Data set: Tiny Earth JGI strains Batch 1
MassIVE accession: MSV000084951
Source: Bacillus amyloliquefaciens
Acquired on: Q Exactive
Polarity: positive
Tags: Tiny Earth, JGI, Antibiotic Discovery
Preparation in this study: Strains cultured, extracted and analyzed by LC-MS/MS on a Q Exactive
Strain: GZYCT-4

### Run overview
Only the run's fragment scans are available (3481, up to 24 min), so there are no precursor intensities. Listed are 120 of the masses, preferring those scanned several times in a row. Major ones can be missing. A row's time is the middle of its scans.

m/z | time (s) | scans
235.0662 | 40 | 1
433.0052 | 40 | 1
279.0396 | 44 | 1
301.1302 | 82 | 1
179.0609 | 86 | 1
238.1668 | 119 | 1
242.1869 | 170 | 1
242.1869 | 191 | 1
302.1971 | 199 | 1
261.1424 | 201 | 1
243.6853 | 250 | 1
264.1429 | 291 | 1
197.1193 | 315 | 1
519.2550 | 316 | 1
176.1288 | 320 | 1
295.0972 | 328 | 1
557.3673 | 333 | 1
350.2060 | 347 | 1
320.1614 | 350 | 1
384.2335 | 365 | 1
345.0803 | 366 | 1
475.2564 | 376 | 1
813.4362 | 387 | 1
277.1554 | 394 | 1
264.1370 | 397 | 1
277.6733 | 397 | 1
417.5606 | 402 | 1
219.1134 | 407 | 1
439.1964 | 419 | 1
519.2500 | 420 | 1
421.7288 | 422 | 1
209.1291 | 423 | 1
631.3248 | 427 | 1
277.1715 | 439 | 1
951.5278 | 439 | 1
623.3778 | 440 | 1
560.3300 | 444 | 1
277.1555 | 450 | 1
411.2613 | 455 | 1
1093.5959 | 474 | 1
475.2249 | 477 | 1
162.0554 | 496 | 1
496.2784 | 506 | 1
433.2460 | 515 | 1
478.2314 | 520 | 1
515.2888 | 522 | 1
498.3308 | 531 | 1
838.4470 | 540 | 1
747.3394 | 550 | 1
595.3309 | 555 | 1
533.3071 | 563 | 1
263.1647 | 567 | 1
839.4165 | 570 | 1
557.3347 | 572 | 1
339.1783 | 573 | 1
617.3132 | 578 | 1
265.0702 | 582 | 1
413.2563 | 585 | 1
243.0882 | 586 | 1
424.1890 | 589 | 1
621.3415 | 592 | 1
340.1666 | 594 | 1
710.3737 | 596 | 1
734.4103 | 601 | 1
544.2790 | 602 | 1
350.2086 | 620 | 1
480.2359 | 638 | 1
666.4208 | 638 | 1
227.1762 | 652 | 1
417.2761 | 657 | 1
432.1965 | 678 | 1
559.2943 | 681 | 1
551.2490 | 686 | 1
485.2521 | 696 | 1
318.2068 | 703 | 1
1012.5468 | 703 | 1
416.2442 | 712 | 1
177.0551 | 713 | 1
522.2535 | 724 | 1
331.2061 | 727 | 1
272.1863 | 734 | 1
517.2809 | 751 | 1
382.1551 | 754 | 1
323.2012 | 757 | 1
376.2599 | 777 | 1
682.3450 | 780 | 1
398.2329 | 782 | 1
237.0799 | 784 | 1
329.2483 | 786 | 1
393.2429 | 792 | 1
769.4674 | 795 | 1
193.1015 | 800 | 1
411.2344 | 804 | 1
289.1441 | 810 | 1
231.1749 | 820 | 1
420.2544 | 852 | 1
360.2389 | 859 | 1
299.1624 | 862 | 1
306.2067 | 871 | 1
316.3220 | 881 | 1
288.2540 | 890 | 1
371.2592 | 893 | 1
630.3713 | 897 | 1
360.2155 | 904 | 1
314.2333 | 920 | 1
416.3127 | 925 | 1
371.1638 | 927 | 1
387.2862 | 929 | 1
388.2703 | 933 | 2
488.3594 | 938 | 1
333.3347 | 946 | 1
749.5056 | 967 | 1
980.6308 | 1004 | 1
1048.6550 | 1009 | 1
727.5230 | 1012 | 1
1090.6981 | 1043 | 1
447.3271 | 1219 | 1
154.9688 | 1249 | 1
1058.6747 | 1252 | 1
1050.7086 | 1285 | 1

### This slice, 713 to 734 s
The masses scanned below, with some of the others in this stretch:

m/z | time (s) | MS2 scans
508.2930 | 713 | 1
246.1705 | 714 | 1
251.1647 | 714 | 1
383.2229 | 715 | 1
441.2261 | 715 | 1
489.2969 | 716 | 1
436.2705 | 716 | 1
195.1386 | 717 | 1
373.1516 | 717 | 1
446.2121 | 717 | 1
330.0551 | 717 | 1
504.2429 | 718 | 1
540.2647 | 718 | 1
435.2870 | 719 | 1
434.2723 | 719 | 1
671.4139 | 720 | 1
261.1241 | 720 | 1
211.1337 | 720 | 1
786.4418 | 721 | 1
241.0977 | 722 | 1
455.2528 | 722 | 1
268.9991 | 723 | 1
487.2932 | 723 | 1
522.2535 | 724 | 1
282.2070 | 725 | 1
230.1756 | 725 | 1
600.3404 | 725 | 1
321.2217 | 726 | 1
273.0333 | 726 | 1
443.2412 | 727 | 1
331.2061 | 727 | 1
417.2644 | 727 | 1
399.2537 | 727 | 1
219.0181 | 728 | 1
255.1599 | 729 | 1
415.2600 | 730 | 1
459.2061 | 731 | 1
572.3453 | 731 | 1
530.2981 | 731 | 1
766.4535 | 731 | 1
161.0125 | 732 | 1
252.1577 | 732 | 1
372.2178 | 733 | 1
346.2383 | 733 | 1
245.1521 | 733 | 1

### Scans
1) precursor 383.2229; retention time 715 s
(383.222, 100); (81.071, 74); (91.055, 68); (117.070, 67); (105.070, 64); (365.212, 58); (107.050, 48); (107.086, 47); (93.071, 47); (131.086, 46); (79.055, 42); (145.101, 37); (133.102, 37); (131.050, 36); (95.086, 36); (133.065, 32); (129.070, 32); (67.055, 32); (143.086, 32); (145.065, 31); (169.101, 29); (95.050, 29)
Losses from the precursor: H2O to 365.212. Small ions: 169.101 C13H13+, 145.101 C11H13+, 143.086 C11H11+, 133.102 C10H13+, 131.086 C10H11+, 129.070 C10H9+, 117.070 C9H9+, 107.086 C8H11+, 107.050 C7H7O+, 105.070 C8H9+, 95.086 C7H11+, 95.050 C6H7O+, 93.071 C7H9+, 91.055 C7H7+, 81.071 C6H9+. Possible markers: 91.055 (benzyl or tropylium).

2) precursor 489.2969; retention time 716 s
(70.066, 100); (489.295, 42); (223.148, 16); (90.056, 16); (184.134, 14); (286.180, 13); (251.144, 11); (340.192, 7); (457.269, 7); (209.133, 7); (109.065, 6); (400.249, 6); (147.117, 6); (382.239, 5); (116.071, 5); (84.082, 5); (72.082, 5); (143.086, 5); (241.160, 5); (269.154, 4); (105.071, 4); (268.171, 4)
Small ions: 147.117 C11H15+, 116.071 C5H10NO2+, 109.065 C7H9O+, 90.056 C3H8NO2+, 84.082 C5H10N+.

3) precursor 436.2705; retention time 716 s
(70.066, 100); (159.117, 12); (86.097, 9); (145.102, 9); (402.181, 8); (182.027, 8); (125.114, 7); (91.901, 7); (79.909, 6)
Tentative composition C24H38NO6+.
Fragment ions: 159.117 = C12H15+; 145.102 = C11H13+; 86.097 = C5H12N+; 70.066 = C4H8N+

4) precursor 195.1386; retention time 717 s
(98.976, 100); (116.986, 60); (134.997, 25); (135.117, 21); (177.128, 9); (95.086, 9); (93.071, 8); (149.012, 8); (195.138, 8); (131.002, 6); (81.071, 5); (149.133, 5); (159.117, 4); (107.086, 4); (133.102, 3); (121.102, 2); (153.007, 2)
Tentative composition C12H19O2+. Much of the strong signal is not assigned to this ion.

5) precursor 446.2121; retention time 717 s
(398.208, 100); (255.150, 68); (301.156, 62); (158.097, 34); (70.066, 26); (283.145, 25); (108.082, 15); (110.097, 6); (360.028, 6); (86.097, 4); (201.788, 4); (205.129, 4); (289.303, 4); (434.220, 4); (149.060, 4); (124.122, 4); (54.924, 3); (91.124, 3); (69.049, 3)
Losses from the precursor: CH4S to 398.208. Tentative formulas, best first: C23H32N3O4S+, score 0.75. The first would be C23H31N3O4S as [M+H]+. If C23H32N3O4S+: assigned product ions: 398.208 C22H28N3O4+, 301.156 C17H21N2O3+, 283.145 C17H19N2O2+, 255.150 C16H19N2O+, 158.097 C11H12N+, 110.097 C7H12N+, 108.082 C7H10N+, 86.097 C5H12N+, 70.066 C4H8N+.

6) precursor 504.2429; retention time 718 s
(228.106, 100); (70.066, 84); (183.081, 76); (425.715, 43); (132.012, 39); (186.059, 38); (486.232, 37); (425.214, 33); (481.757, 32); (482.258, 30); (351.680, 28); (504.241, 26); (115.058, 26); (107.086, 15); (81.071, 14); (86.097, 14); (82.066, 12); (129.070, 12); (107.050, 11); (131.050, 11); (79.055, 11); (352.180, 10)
Tentative composition C27H38NO6S+. Another ion of the same compound would help confirm this.
Fragment ions: 504.241 = C27H38NO6S+ precursor; 486.232 = C27H36NO5S+ (loss of H2O); 352.180 = C15H30NO6S+ (loss of C12H8); 228.106 = C11H18NO2S+; 186.059 = C8H12NO2S+; 183.081 = C13H11O+; 132.012 = C4H6NO2S+; 131.050 = C9H7O+; 129.070 = C10H9+; 115.058 = C6H11S+; 107.086 = C8H11+; 107.050 = C7H7O+; 86.097 = C5H12N+; 82.066 = C5H8N+; 81.071 = C6H9+; 79.055 = C6H7+; 70.066 = C4H8N+

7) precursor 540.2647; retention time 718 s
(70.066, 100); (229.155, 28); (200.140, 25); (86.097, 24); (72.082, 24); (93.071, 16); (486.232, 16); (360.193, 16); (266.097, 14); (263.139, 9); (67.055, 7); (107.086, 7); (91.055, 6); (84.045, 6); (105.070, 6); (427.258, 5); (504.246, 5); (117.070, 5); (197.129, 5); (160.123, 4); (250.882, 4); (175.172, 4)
Tentative composition C27H42NO8S+. Another ion of the same compound would help confirm this.
Fragment ions: 486.232 = C27H36NO5S+ (loss of 3 H2O); 360.193 = C25H28S+•; 266.097 = C20H12N+; 117.070 = C9H9+; 107.086 = C8H11+; 105.070 = C8H9+; 93.071 = C7H9+; 91.055 = C7H7+; 86.097 = C5H12N+; 84.045 = C4H6NO+; 72.082 = C4H10N+; 70.066 = C4H8N+; 67.055 = C5H7+

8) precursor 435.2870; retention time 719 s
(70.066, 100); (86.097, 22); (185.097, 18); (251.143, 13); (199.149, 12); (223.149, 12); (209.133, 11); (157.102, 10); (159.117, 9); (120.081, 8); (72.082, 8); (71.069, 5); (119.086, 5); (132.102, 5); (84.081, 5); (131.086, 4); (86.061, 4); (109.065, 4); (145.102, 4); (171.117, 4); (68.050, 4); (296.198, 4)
Tentative composition C24H39N2O5+. This scan alone may not settle the call.
Fragment ions: 223.149 = C17H19+; 209.133 = C16H17+; 199.149 = C15H19+; 185.097 = C13H13O+; 171.117 = C13H15+; 159.117 = C12H15+; 157.102 = C12H13+; 145.102 = C11H13+; 132.102 = C6H14NO2+; 131.086 = C10H11+; 120.081 = C8H10N+; 119.086 = C9H11+; 109.065 = C7H9O+; 86.097 = C5H12N+; 86.061 = C4H8NO+; 84.081 = C5H10N+; 72.082 = C4H10N+; 70.066 = C4H8N+; 68.050 = C4H6N+

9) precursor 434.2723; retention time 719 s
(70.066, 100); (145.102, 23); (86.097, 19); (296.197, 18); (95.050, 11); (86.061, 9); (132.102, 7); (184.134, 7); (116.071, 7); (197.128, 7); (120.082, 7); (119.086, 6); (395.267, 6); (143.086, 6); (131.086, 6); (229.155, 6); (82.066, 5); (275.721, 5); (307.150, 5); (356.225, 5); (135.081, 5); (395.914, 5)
Small ions: 145.102 C11H13+, 143.086 C11H11+, 135.081 C9H11O+, 132.102 C6H14NO2+, 131.086 C10H11+, 120.082 C8H10N+, 119.086 C9H11+, 116.071 C5H10NO2+, 95.050 C6H7O+, 86.097 C5H12N+, 86.061 C4H8NO+, 82.066 C5H8N+. Possible markers: 86.097 (leucine or isoleucine immonium).

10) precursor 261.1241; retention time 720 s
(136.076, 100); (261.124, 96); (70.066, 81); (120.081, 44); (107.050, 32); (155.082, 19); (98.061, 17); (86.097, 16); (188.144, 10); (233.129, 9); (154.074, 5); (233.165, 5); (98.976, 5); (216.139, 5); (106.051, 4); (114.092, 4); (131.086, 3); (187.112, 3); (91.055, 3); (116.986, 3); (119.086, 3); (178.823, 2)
cyclo(tyrosyl-prolyl), O=C1NC(Cc2ccc(O)cc2)C(=O)N2CCCC12 or a close isomer (C14H16N2O3, [M+H]+). Likely class: Carboxylic acids and derivatives.
Candidates for C14H16N2O3 [M+H]+, with the chance of each: cyclo(tyrosyl-prolyl), O=C1NC(Cc2ccc(O)cc2)C(=O)N2CCCC12: 0.45; O=C1NC2CCCN(C2=O)C1Cc1ccc(O)cc1: 0.06; something else: 0.49
Fragment ions: 261.124 = C14H17N2O3+ precursor; 233.129 = C13H17N2O2+ (loss of CO); 155.082 = C7H11N2O2+ (loss of C7H6O); 136.076 = C8H10NO+ (loss of C6H7NO2); 120.081 = C8H10N+ (loss of C6H7NO3); 107.050 = C7H7O+ (loss of C7H10N2O2); 106.051 = C3H8NO3+ (loss of C11H9N); 98.061 = C5H8NO+ (loss of C9H9NO2); 86.097 = C5H12N+ (loss of C9H5NO3); 70.066 = C4H8N+ (loss of C10H9NO3)

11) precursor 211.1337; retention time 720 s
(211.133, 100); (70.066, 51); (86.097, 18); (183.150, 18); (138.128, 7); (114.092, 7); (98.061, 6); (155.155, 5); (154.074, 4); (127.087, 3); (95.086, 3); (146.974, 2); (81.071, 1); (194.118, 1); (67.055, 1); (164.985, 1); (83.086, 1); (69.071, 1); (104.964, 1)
Small ions: 138.128 C9H16N+, 95.086 C7H11+, 86.097 C5H12N+. Possible markers: 86.097 (leucine or isoleucine immonium).

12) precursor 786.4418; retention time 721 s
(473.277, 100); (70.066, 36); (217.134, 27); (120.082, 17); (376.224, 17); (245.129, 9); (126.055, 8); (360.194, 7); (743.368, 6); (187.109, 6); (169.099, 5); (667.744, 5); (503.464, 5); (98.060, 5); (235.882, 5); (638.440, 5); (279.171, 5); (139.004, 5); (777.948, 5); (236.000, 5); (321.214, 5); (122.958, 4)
Small ions: 126.055 C6H8NO2+, 98.060 C5H8NO+.

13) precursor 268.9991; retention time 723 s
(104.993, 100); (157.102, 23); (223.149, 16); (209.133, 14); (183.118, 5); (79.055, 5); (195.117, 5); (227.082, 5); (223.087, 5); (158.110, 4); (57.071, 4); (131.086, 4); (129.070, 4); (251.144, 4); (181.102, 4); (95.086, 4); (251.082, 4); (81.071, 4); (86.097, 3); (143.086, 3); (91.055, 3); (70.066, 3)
Probably not a sample metabolite as such: salt cluster ion, C6H9O6Na4+.

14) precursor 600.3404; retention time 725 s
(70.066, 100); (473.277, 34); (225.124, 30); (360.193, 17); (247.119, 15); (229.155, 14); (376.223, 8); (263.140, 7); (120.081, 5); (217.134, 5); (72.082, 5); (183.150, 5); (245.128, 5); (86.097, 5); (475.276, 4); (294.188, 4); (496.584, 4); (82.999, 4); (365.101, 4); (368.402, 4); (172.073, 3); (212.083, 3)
Likely formula C31H45N5O7 ([M+H]+, ion C31H46N5O7+).
Fragment ions: 473.277 = C25H37N4O5+ (loss of C6H9NO2); 360.193 = C19H26N3O4+; 263.140 = C14H19N2O3+; 229.155 = C11H21N2O3+; 225.124 = C11H17N2O3+; 217.134 = C13H17N2O+; 183.150 = C10H19N2O+; 120.081 = C8H10N+; 86.097 = C5H12N+; 72.082 = C4H10N+; 70.066 = C4H8N+

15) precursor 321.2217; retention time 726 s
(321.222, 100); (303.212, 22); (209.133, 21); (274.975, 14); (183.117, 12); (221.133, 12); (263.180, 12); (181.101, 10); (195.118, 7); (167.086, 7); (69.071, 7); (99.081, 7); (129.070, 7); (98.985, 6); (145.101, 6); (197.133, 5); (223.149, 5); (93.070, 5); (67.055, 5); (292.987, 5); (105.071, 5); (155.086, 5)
Losses from the precursor: H2O to 303.212. Small ions: 155.086 C12H11+, 145.101 C11H13+, 129.070 C10H9+, 105.071 C8H9+, 99.081 C6H11O+, 93.070 C7H9+, 67.055 C5H7+.

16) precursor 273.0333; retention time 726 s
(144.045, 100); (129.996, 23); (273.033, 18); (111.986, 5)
[M+H]+ of C13H8N2O3S, probably Indolokine A5, O=C(O)c1csc(C(=O)c2c[nH]c3ccccc23)n1. Likely class: Indoles and derivatives.
Candidates for C13H8N2O3S [M+H]+, with the chance of each: Indolokine A5, O=C(O)c1csc(C(=O)c2c[nH]c3ccccc23)n1: 0.73; 1H-indole-3-carbonyl 1,3-thiazole-4-carboxylate, O=C(OC(=O)c1c[nH]c2ccccc12)c1cscn1: 0.03; something else: 0.24
Fragment ions: 273.033 = C13H9N2O3S+ precursor; 144.045 = C9H6NO+ (piece *C(=O)c1c[nH]c2ccccc12); 129.996 = C4H4NO2S+ (piece *c1nc(C(=O)O)cs1); 111.986 = C4H2NOS+ (loss of C9H7NO2)

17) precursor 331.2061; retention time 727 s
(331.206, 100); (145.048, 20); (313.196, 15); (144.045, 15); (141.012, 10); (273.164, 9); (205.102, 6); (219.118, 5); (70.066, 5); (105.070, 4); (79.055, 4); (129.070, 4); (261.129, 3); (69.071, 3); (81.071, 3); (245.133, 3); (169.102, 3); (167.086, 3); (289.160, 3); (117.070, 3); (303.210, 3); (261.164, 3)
Losses from the precursor: H2O to 313.196, CO to 303.210, C3H6 to 289.160. Small ions: 169.102 C13H13+, 129.070 C10H9+, 117.070 C9H9+, 105.070 C8H9+, 81.071 C6H9+, 79.055 C6H7+.

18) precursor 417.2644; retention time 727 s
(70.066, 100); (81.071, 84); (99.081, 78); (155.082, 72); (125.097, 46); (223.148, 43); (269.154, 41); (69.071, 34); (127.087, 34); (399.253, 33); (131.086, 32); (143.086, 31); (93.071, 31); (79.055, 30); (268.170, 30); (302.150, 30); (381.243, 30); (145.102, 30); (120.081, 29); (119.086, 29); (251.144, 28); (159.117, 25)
Losses from the precursor: H2O to 399.253, 2 H2O to 381.243. Small ions: 159.117 C12H15+, 145.102 C11H13+, 143.086 C11H11+, 131.086 C10H11+, 127.087 C6H11N2O+, 125.097 C8H13O+, 120.081 C8H10N+, 119.086 C9H11+, 99.081 C6H11O+, 93.071 C7H9+, 81.071 C6H9+, 79.055 C6H7+. Possible markers: 120.081 (phenylalanine immonium).

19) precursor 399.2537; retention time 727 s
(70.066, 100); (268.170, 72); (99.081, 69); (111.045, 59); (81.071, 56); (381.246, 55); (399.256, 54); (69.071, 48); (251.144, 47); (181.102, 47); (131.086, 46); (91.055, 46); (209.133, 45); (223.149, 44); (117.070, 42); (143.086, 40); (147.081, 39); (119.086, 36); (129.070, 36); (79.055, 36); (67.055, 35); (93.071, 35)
Small ions: 147.081 C10H11O+, 143.086 C11H11+, 131.086 C10H11+, 129.070 C10H9+, 119.086 C9H11+, 117.070 C9H9+, 111.045 C6H7O2+, 99.081 C6H11O+, 93.071 C7H9+, 91.055 C7H7+, 79.055 C6H7+. Possible markers: 91.055 (benzyl or tropylium).

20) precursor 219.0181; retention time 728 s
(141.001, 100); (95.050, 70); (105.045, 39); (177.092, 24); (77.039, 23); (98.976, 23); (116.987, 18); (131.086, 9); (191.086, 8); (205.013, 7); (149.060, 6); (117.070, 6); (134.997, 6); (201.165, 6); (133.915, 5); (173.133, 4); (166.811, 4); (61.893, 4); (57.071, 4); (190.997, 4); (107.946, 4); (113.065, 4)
Small ions: 105.045 C6H5N2+.

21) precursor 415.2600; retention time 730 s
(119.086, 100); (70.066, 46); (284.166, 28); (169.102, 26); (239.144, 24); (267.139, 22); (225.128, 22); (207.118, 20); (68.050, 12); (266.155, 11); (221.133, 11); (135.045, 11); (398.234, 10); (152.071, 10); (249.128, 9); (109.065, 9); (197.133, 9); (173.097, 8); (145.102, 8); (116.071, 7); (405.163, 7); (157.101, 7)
Small ions: 169.102 C13H13+, 152.071 C8H10NO2+, 145.102 C11H13+, 119.086 C9H11+, 116.071 C5H10NO2+, 109.065 C7H9O+.

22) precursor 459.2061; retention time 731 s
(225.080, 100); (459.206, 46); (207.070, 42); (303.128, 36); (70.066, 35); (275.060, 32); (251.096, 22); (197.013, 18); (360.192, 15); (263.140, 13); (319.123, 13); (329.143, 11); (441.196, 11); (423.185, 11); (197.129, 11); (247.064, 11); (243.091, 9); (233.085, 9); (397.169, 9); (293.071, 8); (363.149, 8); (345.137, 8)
Losses from the precursor: H2O to 441.196, 2 H2O to 423.185.

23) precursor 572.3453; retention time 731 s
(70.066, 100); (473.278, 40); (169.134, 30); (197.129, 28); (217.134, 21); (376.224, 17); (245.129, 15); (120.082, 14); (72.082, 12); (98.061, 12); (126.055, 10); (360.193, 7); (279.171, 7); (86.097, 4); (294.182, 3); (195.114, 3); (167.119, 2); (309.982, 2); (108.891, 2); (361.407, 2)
Tentatively CC(C)CC(NC(=O)C(Cc1ccccc1)NC(=O)C1CCCN1C(=O)C1CCCN1C(=O)C(N)C(C)C)C(=O)O or a related isomer (C30H45N5O6, [M+H]+). Likely class: Polypeptides.
Fragment ions: 473.278 = C25H37N4O5+ (loss of C5H9NO); 376.224 = C20H30N3O4+ (loss of C10H16N2O2); 360.193 = C19H26N3O4+; 279.171 = C15H23N2O3+; 245.129 = C14H17N2O2+; 217.134 = C13H17N2O+; 197.129 = C10H17N2O2+; 169.134 = C9H17N2O+; 126.055 = C6H8NO2+; 120.082 = C8H10N+; 98.061 = C5H8NO+; 72.082 = C4H10N+; 70.066 = C4H8N+

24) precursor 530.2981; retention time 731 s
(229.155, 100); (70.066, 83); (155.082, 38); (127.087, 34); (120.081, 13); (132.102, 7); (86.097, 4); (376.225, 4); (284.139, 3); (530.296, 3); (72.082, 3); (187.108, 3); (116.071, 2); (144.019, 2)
Likely formula C27H39N5O6 ([M+H]+, ion C27H40N5O6+). Likely class: Polypeptides.
Candidates for C27H39N5O6 [M+H]+, with the chance of each: CCC(C)C(NC(=O)C1CCCN1C(=O)C(Cc1ccccc1)NC(=O)C1CCCN1C(=O)CN)C(=O)O: 0.49; CC(C)CC(NC(=O)C1CCCN1C(=O)C(Cc1ccccc1)NC(=O)C1CCCN1C(=O)CN)C(=O)O: 0.21; something else: 0.30
Fragment ions: 530.296 = C27H40N5O6+ precursor; 376.225 = C20H30N3O4+ (loss of C7H10N2O2); 229.155 = C11H21N2O3+; 155.082 = C7H11N2O2+; 132.102 = C6H14NO2+; 127.087 = C6H11N2O+; 120.081 = C8H10N+; 86.097 = C5H12N+; 70.066 = C4H8N+

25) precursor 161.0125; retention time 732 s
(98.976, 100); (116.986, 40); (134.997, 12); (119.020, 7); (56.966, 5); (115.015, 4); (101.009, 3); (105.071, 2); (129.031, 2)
Probably not a sample metabolite as such: magnesium adduct ion, MgC4H9O3S+.

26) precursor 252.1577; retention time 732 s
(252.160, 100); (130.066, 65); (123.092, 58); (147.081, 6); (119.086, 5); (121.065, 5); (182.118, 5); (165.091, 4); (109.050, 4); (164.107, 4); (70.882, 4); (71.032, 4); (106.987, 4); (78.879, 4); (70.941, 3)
Composition C12H23NNaO3+; not identified further. Another ion of the same compound would help confirm this.

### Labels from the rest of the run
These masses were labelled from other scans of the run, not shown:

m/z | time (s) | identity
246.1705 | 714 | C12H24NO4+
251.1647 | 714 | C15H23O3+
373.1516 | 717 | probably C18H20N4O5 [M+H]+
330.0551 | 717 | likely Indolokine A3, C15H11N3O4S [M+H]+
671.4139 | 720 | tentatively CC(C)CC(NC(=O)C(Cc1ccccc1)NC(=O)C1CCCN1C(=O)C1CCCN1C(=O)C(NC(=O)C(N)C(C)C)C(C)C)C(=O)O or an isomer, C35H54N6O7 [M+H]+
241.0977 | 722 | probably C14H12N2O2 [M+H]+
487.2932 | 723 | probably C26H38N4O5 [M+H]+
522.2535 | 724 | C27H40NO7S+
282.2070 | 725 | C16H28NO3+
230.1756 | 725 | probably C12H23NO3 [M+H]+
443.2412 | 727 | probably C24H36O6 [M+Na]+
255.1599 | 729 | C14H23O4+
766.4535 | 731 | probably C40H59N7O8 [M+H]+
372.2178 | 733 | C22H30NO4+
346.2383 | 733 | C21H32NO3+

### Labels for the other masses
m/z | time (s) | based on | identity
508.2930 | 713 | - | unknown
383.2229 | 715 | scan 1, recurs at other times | unknown (perhaps background, or a peak's tail)
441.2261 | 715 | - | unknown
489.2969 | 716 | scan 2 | unknown
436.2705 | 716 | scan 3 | tentatively C24H38NO6+
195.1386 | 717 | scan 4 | tentatively C12H19O2+ (the spectrum may be mixed)
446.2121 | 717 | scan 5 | unknown
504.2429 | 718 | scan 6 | tentatively C27H38NO6S+
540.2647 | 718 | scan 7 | tentatively C27H42NO8S+
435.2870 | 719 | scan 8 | tentatively C24H39N2O5+
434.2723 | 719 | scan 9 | unknown
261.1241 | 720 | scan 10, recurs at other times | cyclo(tyrosyl-prolyl) or an isomer, C14H16N2O3 [M+H]+ (perhaps background, or a peak's tail)
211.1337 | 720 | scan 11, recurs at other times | unknown (perhaps background, or a peak's tail)
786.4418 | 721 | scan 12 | unknown
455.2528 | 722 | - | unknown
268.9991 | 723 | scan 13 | probably a salt cluster ion
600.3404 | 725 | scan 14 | probably C31H45N5O7 [M+H]+
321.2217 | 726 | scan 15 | unknown
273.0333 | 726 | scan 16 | likely Indolokine A5, C13H8N2O3S [M+H]+
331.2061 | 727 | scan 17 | unknown
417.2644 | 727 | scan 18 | unknown
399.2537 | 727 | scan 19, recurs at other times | unknown (perhaps background, or a peak's tail)
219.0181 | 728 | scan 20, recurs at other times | unknown (perhaps background, or a peak's tail)
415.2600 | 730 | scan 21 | unknown
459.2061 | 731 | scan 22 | unknown
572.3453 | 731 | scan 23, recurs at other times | tentatively CC(C)CC(NC(=O)C(Cc1ccccc1)NC(=O)C1CCCN1C(=O)C1CCCN1C(=O)C(N)C(C)C)C(=O)O or an isomer, C30H45N5O6 [M+H]+ (perhaps background, or a peak's tail)
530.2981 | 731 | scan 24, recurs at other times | probably C27H39N5O6 [M+H]+ (perhaps background, or a peak's tail)
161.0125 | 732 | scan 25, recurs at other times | probably a magnesium adduct ion (perhaps background, or a peak's tail)
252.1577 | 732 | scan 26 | probably C12H23NNaO3+
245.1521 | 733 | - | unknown